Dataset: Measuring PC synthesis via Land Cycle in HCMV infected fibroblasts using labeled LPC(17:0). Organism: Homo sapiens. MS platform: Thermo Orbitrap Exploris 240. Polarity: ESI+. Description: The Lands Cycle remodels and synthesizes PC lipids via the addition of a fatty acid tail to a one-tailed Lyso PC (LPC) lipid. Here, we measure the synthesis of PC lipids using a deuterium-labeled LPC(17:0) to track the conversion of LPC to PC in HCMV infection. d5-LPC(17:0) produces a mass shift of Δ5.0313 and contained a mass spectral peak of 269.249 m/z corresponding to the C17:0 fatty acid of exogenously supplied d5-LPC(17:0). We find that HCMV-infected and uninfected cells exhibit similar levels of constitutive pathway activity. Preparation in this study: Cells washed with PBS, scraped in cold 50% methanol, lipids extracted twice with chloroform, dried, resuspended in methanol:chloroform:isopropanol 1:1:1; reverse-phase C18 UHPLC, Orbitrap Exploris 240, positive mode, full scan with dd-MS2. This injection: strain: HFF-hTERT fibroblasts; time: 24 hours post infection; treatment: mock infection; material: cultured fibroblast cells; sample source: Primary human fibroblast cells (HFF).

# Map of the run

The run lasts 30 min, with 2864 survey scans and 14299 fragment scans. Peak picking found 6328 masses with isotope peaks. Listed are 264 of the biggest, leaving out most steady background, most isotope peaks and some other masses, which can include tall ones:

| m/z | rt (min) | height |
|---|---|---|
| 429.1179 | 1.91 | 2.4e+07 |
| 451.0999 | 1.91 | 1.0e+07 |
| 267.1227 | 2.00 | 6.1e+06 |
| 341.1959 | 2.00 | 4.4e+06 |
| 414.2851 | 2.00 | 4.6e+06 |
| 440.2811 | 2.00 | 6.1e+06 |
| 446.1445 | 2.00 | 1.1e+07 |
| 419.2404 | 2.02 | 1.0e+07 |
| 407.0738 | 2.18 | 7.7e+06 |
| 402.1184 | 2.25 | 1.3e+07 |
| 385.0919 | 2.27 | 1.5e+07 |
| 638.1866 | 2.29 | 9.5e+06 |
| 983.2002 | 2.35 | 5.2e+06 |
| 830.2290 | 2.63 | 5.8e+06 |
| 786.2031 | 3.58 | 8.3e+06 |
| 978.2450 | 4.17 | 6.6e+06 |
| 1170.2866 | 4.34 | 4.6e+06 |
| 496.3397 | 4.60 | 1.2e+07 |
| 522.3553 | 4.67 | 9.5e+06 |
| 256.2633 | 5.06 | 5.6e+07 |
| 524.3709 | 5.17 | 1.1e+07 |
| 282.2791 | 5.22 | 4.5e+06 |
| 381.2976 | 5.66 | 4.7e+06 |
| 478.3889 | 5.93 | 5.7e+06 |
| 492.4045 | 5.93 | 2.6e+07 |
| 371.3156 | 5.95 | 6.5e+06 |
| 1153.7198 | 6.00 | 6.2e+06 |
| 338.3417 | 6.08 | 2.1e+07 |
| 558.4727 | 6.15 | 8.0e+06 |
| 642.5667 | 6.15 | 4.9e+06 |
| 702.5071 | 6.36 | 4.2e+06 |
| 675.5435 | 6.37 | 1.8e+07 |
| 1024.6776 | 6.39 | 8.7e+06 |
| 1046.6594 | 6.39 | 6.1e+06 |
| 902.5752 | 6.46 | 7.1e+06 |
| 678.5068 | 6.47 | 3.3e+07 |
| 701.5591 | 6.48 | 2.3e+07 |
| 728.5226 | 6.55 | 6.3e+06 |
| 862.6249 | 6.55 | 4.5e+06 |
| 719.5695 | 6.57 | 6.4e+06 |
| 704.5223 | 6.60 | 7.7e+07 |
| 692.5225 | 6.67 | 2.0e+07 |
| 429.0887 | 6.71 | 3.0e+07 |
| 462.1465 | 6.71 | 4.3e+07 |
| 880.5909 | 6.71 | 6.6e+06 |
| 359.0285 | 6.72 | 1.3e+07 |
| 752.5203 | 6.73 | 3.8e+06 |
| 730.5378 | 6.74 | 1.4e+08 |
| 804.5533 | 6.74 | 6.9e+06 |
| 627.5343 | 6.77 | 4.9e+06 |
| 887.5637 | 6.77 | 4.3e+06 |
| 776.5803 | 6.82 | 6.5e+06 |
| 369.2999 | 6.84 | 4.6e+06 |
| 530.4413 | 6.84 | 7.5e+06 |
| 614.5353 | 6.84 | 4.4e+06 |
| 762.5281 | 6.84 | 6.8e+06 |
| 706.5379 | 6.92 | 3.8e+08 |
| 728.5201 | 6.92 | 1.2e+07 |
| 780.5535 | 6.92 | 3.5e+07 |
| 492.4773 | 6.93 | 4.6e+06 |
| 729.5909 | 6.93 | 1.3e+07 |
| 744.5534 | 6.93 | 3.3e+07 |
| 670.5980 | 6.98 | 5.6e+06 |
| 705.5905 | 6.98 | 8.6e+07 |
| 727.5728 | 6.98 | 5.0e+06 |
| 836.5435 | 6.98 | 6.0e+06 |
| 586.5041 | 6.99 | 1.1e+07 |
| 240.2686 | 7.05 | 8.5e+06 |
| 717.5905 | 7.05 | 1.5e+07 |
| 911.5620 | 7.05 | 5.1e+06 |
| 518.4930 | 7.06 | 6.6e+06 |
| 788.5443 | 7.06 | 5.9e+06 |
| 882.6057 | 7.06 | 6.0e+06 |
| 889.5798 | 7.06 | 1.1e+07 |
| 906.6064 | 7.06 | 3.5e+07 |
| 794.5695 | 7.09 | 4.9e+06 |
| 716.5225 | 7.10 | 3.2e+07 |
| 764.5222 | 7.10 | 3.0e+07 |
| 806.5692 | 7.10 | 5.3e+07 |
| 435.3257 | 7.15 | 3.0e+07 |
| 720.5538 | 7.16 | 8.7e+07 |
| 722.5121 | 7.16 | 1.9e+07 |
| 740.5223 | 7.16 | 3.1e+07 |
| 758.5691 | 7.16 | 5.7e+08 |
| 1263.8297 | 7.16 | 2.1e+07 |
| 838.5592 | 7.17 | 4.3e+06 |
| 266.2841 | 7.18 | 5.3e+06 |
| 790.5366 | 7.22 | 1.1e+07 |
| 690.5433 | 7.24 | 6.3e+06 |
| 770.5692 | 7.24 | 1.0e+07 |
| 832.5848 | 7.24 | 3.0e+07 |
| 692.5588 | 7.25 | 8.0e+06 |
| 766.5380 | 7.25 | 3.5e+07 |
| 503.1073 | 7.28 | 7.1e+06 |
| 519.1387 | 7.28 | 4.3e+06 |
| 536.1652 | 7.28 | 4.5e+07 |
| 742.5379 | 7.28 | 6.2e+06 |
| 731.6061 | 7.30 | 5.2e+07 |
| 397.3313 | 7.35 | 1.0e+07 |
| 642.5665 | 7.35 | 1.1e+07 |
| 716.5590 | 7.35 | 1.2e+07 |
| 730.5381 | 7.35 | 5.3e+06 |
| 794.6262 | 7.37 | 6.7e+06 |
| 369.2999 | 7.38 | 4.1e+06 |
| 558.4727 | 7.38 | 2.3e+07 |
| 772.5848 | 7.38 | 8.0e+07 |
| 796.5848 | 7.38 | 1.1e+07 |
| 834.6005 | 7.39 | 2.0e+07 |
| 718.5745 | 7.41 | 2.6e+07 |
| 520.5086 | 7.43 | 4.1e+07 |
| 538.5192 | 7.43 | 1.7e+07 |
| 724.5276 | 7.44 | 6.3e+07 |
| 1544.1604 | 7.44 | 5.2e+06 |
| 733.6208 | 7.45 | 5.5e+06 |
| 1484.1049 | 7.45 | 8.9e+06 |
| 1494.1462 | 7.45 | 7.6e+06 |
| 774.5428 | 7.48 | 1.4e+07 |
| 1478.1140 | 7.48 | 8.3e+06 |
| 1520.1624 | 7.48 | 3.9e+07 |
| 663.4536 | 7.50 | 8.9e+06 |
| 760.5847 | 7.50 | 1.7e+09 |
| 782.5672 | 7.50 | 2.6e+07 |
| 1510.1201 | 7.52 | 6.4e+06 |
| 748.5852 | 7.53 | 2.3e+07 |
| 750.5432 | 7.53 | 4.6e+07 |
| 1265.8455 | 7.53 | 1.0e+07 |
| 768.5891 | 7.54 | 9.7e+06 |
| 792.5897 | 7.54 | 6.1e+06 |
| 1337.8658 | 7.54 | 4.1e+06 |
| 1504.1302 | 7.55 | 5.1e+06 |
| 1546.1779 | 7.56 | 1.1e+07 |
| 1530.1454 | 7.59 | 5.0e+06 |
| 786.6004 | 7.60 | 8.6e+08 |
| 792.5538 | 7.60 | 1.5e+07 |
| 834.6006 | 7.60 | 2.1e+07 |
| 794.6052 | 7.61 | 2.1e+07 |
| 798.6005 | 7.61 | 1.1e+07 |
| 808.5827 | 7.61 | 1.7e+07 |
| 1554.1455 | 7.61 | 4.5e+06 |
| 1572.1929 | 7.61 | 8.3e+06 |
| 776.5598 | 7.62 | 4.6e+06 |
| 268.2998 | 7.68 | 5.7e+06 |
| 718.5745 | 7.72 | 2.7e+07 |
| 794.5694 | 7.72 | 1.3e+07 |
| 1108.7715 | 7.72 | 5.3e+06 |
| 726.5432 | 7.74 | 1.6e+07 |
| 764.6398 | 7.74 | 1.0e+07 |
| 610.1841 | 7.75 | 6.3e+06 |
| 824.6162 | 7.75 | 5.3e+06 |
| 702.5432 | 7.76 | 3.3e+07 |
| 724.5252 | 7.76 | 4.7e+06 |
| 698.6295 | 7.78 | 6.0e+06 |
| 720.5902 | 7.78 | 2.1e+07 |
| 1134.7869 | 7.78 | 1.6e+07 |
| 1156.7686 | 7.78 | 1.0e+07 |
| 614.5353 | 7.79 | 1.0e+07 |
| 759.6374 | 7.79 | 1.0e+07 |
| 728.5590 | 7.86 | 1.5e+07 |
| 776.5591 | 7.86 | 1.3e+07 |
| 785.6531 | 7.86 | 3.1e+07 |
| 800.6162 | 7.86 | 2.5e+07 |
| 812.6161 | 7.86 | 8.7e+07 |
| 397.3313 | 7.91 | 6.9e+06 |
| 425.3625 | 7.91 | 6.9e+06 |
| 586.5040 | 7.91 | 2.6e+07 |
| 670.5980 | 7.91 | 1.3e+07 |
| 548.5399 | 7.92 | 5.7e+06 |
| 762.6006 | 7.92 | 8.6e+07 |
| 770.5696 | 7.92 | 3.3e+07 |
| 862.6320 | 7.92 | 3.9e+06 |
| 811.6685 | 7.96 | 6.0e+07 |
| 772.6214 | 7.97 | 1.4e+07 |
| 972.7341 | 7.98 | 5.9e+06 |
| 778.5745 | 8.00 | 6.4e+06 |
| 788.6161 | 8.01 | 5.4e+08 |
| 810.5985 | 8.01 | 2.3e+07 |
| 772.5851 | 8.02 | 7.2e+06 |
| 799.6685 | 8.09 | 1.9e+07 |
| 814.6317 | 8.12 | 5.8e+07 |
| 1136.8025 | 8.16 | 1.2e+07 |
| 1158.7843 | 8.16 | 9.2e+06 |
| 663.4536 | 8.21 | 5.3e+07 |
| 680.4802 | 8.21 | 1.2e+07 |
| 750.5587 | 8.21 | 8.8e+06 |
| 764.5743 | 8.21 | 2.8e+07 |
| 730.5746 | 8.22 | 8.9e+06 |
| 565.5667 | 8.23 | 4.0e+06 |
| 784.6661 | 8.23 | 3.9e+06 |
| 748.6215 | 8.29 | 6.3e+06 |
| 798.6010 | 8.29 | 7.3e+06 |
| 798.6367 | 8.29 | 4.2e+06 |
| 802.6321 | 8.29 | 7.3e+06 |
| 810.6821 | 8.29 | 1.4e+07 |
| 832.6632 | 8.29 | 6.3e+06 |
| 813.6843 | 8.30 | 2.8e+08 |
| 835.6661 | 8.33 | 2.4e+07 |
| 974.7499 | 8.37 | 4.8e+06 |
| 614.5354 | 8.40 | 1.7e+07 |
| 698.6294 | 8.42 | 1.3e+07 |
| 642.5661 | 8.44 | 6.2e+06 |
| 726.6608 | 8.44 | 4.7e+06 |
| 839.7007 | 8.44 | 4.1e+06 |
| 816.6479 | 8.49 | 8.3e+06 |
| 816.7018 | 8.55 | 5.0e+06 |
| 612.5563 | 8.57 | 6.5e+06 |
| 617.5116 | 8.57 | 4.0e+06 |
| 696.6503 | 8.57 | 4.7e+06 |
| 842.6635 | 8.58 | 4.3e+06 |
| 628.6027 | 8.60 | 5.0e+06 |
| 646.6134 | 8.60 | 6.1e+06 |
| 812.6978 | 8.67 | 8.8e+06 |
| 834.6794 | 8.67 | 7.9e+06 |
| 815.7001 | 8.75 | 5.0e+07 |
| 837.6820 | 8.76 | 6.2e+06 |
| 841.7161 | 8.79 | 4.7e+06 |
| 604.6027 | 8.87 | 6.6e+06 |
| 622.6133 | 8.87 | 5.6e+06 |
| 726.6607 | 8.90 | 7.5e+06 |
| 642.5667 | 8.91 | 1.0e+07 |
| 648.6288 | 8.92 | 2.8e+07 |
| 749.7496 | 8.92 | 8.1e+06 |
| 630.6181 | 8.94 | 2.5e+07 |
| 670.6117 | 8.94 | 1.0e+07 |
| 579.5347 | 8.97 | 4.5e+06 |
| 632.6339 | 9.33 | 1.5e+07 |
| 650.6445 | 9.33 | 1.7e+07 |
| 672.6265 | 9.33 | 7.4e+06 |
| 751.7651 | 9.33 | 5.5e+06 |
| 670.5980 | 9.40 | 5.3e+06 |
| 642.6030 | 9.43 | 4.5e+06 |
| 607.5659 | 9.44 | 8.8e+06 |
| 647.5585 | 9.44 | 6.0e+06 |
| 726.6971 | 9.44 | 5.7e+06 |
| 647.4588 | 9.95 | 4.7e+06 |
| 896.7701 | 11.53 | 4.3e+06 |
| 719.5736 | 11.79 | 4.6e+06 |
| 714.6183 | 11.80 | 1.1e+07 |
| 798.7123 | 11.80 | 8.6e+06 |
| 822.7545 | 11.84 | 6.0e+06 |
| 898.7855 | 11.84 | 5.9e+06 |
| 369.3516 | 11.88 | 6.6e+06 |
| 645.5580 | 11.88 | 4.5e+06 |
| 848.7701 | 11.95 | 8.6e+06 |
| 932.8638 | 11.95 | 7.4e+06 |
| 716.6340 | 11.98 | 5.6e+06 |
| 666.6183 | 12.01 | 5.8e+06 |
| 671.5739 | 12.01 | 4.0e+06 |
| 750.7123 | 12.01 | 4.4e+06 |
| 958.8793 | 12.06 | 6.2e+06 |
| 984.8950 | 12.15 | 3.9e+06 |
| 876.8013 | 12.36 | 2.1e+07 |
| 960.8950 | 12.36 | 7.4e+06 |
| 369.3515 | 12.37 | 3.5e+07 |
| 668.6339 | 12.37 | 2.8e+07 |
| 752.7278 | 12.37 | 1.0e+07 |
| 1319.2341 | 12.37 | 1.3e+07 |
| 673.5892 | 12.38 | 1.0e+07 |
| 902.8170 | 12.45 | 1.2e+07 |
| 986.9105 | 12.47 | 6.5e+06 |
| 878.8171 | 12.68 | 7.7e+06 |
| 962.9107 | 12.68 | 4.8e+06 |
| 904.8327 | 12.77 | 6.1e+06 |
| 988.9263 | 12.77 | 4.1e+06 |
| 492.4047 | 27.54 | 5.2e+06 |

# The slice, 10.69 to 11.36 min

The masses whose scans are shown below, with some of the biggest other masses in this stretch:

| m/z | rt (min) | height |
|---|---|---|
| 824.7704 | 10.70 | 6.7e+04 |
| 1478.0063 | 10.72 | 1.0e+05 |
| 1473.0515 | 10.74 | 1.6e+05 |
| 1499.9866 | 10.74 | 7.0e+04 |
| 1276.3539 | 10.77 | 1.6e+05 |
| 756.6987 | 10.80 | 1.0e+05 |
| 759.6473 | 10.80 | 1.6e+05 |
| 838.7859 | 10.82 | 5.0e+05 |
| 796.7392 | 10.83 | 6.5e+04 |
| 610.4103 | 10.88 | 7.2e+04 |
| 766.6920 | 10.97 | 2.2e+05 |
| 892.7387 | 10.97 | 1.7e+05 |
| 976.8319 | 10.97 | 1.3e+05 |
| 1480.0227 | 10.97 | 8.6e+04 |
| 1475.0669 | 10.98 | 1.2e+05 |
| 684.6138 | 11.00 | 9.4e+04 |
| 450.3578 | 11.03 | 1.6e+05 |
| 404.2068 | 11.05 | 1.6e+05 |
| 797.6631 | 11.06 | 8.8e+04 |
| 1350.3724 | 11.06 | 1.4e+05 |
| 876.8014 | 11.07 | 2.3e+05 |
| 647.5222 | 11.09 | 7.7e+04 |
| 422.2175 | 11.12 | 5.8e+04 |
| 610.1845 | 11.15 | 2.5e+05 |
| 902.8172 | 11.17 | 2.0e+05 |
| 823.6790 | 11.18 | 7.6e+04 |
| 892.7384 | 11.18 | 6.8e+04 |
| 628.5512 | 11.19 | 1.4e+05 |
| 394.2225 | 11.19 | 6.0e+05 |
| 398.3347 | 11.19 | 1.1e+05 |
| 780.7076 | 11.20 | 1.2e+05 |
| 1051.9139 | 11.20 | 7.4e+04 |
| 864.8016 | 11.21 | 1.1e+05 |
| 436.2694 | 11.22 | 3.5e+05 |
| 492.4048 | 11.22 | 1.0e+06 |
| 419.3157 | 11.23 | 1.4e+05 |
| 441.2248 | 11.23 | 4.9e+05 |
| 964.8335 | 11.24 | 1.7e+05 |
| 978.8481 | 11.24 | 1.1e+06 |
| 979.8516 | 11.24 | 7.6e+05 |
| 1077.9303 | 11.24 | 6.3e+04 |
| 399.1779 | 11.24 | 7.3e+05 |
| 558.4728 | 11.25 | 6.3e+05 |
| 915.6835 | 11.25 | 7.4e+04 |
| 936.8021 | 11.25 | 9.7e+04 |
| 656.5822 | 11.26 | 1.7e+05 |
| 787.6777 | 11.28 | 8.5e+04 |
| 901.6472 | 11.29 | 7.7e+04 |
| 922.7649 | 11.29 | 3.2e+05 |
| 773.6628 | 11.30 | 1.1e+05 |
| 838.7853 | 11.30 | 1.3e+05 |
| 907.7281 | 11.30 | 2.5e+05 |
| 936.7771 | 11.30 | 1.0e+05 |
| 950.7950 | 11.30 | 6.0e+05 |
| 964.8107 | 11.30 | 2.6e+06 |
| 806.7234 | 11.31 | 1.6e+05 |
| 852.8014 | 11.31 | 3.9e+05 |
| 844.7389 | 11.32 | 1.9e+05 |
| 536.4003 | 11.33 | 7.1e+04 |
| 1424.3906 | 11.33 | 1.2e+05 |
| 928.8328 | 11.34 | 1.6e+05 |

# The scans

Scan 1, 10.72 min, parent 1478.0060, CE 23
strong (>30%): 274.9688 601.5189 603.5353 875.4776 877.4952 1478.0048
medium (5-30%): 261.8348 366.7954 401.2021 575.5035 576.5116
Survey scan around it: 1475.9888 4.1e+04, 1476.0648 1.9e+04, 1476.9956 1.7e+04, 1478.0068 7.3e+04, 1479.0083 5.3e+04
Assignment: Ion formula probably C81H148NaO17P2+. This ion alone may not settle the call. Some main peaks are unassigned, so the spectrum may be mixed.

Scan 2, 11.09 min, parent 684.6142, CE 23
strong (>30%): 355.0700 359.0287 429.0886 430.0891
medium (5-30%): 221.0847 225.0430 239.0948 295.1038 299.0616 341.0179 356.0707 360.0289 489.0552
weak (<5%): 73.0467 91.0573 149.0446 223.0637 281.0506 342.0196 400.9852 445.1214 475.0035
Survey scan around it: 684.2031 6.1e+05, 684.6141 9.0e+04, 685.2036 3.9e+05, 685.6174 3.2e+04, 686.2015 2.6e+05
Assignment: Likely siloxane background ion. Confidence 0.95. The spectrum may be mixed.

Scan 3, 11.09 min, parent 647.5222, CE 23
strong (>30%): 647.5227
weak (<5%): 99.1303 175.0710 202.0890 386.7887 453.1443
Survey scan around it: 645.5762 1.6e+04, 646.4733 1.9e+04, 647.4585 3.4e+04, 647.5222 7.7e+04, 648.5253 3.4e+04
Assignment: Composition C38H72NaO6+; not identified further. This ion alone may not settle the call.

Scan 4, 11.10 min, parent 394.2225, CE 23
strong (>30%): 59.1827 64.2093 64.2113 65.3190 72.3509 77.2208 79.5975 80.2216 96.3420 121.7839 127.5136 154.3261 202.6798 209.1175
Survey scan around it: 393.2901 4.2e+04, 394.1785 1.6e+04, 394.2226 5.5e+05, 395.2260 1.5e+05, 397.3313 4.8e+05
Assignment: Ion formula probably C21H32NO6+. This scan alone may not settle the call. Some main peaks are unassigned, so the spectrum may be mixed.

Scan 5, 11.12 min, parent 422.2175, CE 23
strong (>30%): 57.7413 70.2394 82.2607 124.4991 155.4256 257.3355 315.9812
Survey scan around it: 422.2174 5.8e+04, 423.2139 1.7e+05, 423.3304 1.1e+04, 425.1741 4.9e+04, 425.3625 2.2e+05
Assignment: Ion formula probably C22H32NO7+. This ion alone may not settle the call. Some main peaks are unassigned, so the spectrum may be mixed.

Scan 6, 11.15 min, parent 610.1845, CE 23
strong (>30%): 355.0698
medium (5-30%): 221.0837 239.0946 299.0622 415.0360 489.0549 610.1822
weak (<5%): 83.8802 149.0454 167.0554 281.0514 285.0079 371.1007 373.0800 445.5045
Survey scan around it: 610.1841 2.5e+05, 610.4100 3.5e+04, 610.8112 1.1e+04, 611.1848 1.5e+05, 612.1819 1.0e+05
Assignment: Likely siloxane background ion. Confidence 0.95.

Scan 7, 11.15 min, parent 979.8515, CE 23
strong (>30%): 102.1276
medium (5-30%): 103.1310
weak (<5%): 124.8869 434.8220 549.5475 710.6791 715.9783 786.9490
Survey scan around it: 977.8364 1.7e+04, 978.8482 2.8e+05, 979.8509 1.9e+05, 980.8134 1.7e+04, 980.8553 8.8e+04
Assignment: Ion formula probably C63H112NO6+. The selected precursor is its M+1 isotope peak. Confidence 0.90.

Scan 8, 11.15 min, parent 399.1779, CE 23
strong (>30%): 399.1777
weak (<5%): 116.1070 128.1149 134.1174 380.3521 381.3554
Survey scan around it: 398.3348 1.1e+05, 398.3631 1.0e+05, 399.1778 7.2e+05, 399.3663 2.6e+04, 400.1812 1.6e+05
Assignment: Ion formula probably C21H28NaO6+. This ion alone may not settle the call.

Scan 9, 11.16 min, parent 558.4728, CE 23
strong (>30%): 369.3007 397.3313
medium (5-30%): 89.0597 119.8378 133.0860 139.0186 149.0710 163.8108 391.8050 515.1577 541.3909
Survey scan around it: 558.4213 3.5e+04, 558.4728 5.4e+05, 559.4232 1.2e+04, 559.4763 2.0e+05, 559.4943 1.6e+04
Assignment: C32H64NO6+; most likely C32H60O6 as [M+NH4]+. No structure assigned. Confidence 0.93. Likely class: Glycerolipids. This scan alone may not settle the call.
Peak formulas, by exact mass: m/z 397.3313 C24H45O4+; m/z 369.3007 C22H41O4+
Ranked candidates for C32H60O6 [M+NH4]+: 2,2-bis(octanoyloxymethyl)butyl decanoate, CCCCCCCCCC(=O)OCC(CC)(COC(=O)CCCCCCC)COC(=O)CCCCCCC: 0.08; other: 0.92

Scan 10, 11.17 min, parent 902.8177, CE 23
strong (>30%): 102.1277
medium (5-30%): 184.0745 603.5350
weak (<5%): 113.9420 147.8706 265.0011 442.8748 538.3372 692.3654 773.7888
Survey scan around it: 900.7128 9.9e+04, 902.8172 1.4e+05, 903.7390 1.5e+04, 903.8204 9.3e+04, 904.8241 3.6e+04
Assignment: Composition C57H108NO6+; not identified further. Confidence 0.99. Likely class: Glycerolipids.
Peak formulas, by exact mass: m/z 773.7888 C56H101+; m/z 603.5350 C39H71O4+

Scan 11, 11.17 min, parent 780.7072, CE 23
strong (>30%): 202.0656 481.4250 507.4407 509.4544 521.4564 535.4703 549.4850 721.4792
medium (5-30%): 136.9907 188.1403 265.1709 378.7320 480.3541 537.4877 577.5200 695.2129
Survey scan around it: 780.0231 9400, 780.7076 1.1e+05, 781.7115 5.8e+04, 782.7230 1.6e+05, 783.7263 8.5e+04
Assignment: Composition C48H94NO6+; not identified further. Confidence 1.00. Likely class: Glycerolipids.
Peak formulas, by exact mass: m/z 577.5200 C37H69O4+; m/z 537.4877 C34H65O4+; m/z 535.4703 C34H63O4+; m/z 521.4564 C33H61O4+; m/z 507.4407 C32H59O4+; m/z 481.4250 C30H57O4+

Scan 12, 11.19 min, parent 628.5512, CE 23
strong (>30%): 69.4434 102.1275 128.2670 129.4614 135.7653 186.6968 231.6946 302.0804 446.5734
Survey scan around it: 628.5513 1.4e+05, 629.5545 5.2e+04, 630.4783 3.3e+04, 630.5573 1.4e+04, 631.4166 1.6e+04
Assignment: Ion formula probably C37H74NO6+. This scan alone may not settle the call. Some main peaks are unassigned, so the spectrum may be mixed.

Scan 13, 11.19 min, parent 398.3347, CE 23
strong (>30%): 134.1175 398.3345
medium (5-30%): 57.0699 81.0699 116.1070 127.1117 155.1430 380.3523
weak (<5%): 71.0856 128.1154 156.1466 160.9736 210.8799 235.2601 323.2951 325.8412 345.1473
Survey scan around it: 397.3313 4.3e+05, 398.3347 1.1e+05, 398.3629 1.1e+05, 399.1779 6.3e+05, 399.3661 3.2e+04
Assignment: Composition C24H45O4+; not identified further. The selected precursor is its M+1 isotope peak.

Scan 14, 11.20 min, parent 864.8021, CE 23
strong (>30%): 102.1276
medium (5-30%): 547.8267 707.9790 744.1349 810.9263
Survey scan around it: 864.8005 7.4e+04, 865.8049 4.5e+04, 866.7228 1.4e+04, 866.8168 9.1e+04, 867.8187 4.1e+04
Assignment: Ion formula probably C54H106NO6+. Confidence 0.77.

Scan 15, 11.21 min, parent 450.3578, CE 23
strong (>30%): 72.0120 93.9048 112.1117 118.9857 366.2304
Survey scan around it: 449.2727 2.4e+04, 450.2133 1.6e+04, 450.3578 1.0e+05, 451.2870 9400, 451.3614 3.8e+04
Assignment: Ion formula probably C27H48NO4+. Some main peaks are unassigned, so the spectrum may be mixed.

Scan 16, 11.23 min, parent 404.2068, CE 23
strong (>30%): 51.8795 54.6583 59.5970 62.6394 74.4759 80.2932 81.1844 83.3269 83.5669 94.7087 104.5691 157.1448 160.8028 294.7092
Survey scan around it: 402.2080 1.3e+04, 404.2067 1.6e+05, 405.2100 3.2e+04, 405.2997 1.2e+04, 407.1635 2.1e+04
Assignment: Ion formula probably C22H30NO6+. This scan alone may not settle the call. Some main peaks are unassigned, so the spectrum may be mixed.

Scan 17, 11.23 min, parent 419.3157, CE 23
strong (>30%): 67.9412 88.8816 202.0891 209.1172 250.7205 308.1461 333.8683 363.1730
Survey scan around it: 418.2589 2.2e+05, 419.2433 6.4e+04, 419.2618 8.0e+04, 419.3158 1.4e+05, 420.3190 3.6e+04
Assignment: Ion formula probably C26H43O4+. This scan alone may not settle the call. Some main peaks are unassigned, so the spectrum may be mixed. The spectrum may be mixed.

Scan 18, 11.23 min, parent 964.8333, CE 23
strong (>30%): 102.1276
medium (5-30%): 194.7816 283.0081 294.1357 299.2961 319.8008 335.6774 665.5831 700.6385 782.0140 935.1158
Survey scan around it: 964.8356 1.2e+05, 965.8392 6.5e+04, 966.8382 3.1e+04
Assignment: Ion formula probably C62H110NO6+. Confidence 0.79.
Peak formulas, by exact mass: m/z 700.6385 C49H82NO+

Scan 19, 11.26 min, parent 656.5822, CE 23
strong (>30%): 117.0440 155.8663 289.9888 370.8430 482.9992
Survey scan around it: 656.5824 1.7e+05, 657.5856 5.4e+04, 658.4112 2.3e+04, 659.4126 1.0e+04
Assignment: Ion formula probably C39H78NO6+. This scan alone may not settle the call. Some main peaks are unassigned, so the spectrum may be mixed.

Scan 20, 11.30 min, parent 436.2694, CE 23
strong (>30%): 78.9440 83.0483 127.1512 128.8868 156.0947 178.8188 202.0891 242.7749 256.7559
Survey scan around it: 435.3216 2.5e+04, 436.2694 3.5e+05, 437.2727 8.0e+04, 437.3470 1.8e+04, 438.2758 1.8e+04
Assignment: Ion formula probably C24H38NO6+. This scan alone may not settle the call. Some main peaks are unassigned, so the spectrum may be mixed.

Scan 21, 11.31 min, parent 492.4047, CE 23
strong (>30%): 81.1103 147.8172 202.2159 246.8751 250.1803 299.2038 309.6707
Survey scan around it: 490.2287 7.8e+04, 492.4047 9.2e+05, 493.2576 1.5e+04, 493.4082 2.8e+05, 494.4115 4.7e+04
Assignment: Ion formula probably C30H54NO4+. This scan alone may not settle the call. Some main peaks are unassigned, so the spectrum may be mixed.

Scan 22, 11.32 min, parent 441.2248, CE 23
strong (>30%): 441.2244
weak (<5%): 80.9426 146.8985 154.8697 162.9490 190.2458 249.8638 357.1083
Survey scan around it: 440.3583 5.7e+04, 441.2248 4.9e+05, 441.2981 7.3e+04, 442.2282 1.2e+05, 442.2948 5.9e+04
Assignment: Ion formula probably C24H34NaO6+. This ion alone may not settle the call.

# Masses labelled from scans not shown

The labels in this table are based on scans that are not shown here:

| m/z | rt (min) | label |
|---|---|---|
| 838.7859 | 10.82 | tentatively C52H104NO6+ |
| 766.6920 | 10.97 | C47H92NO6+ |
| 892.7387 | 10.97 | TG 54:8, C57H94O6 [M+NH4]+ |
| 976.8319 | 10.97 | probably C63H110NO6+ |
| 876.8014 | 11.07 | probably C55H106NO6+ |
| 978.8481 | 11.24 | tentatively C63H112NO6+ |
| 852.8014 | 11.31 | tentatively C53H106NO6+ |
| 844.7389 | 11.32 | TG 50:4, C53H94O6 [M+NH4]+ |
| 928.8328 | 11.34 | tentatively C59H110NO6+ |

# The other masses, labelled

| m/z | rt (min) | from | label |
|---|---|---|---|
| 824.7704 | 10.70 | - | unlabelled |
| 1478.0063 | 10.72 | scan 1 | tentatively C81H148NaO17P2+ (the spectrum may be mixed), which with 1473.0515 and 1499.9866 fits [M+Na]+ of C81H148O17P2 |
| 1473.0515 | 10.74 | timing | probably [M+NH4]+ of the molecule that gives 1478.0063 (tentatively C81H148O17P2) |
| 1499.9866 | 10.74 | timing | probably [M+2Na-H]+ of the molecule that gives 1478.0063 (tentatively C81H148O17P2) |
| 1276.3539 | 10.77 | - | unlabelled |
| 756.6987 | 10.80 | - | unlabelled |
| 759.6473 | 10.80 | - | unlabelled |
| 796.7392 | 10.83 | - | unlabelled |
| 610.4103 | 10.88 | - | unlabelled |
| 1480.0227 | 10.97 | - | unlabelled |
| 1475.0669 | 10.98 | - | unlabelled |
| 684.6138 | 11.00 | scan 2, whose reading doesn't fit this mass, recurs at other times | unlabelled (perhaps background, or a peak's tail) |
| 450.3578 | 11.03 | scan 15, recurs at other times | tentatively C27H48NO4+ (the spectrum may be mixed) (perhaps background, or a peak's tail) |
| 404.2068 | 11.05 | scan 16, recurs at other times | tentatively C22H30NO6+ (the spectrum may be mixed) (perhaps background, or a peak's tail) |
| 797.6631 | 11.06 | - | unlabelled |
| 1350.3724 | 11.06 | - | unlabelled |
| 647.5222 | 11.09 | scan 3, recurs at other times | probably C38H72NaO6+ (perhaps background, or a peak's tail) |
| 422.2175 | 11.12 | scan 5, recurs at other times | tentatively C22H32NO7+ (the spectrum may be mixed) (perhaps background, or a peak's tail) |
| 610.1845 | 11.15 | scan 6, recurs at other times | probably a siloxane background ion (perhaps background, or a peak's tail) |
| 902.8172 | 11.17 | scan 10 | C57H108NO6+ |
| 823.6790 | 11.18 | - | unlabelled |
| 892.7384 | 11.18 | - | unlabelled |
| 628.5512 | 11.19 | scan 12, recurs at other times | tentatively C37H74NO6+ (the spectrum may be mixed) (perhaps background, or a peak's tail) |
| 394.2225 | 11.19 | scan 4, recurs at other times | tentatively C21H32NO6+ (the spectrum may be mixed) (perhaps background, or a peak's tail) |
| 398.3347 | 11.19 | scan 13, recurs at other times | perhaps an isotope peak of C24H45O4+ (perhaps background, or a peak's tail) |
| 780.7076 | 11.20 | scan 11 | C48H94NO6+ |
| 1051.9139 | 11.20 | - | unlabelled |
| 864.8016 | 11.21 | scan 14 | tentatively C54H106NO6+ |
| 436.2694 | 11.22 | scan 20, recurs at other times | tentatively C24H38NO6+ (the spectrum may be mixed) (perhaps background, or a peak's tail) |
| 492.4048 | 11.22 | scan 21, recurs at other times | tentatively C30H54NO4+ (the spectrum may be mixed) (perhaps background, or a peak's tail) |
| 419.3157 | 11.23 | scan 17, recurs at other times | tentatively C26H43O4+ (the spectrum may be mixed) (perhaps background, or a peak's tail) |
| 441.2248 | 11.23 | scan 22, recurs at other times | tentatively C24H34NaO6+ (perhaps background, or a peak's tail) |
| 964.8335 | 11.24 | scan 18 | tentatively C62H110NO6+ |
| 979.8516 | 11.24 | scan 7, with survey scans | probably an isotope peak of 978.8481 |
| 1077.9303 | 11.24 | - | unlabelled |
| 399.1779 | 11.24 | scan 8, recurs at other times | tentatively C21H28NaO6+ (perhaps background, or a peak's tail) |
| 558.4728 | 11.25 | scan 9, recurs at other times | probably C32H60O6 [M+NH4]+ (perhaps background, or a peak's tail) |
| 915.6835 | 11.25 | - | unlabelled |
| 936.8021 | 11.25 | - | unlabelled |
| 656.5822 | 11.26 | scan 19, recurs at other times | tentatively C39H78NO6+ (the spectrum may be mixed) (perhaps background, or a peak's tail) |
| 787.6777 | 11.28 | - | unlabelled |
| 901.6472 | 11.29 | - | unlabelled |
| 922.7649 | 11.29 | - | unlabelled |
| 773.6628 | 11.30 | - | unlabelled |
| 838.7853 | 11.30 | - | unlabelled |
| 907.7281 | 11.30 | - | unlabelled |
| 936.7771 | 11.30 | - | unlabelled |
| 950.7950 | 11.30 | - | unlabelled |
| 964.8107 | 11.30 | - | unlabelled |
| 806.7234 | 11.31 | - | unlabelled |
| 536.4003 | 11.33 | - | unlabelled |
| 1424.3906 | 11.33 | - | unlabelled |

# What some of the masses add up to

- At 10.72 min, 3 masses probably come from one molecule, C81H148O17P2: 1478.0063 [M+Na]+, 1473.0515 [M+NH4]+ and 1499.9866 [M+2Na-H]+.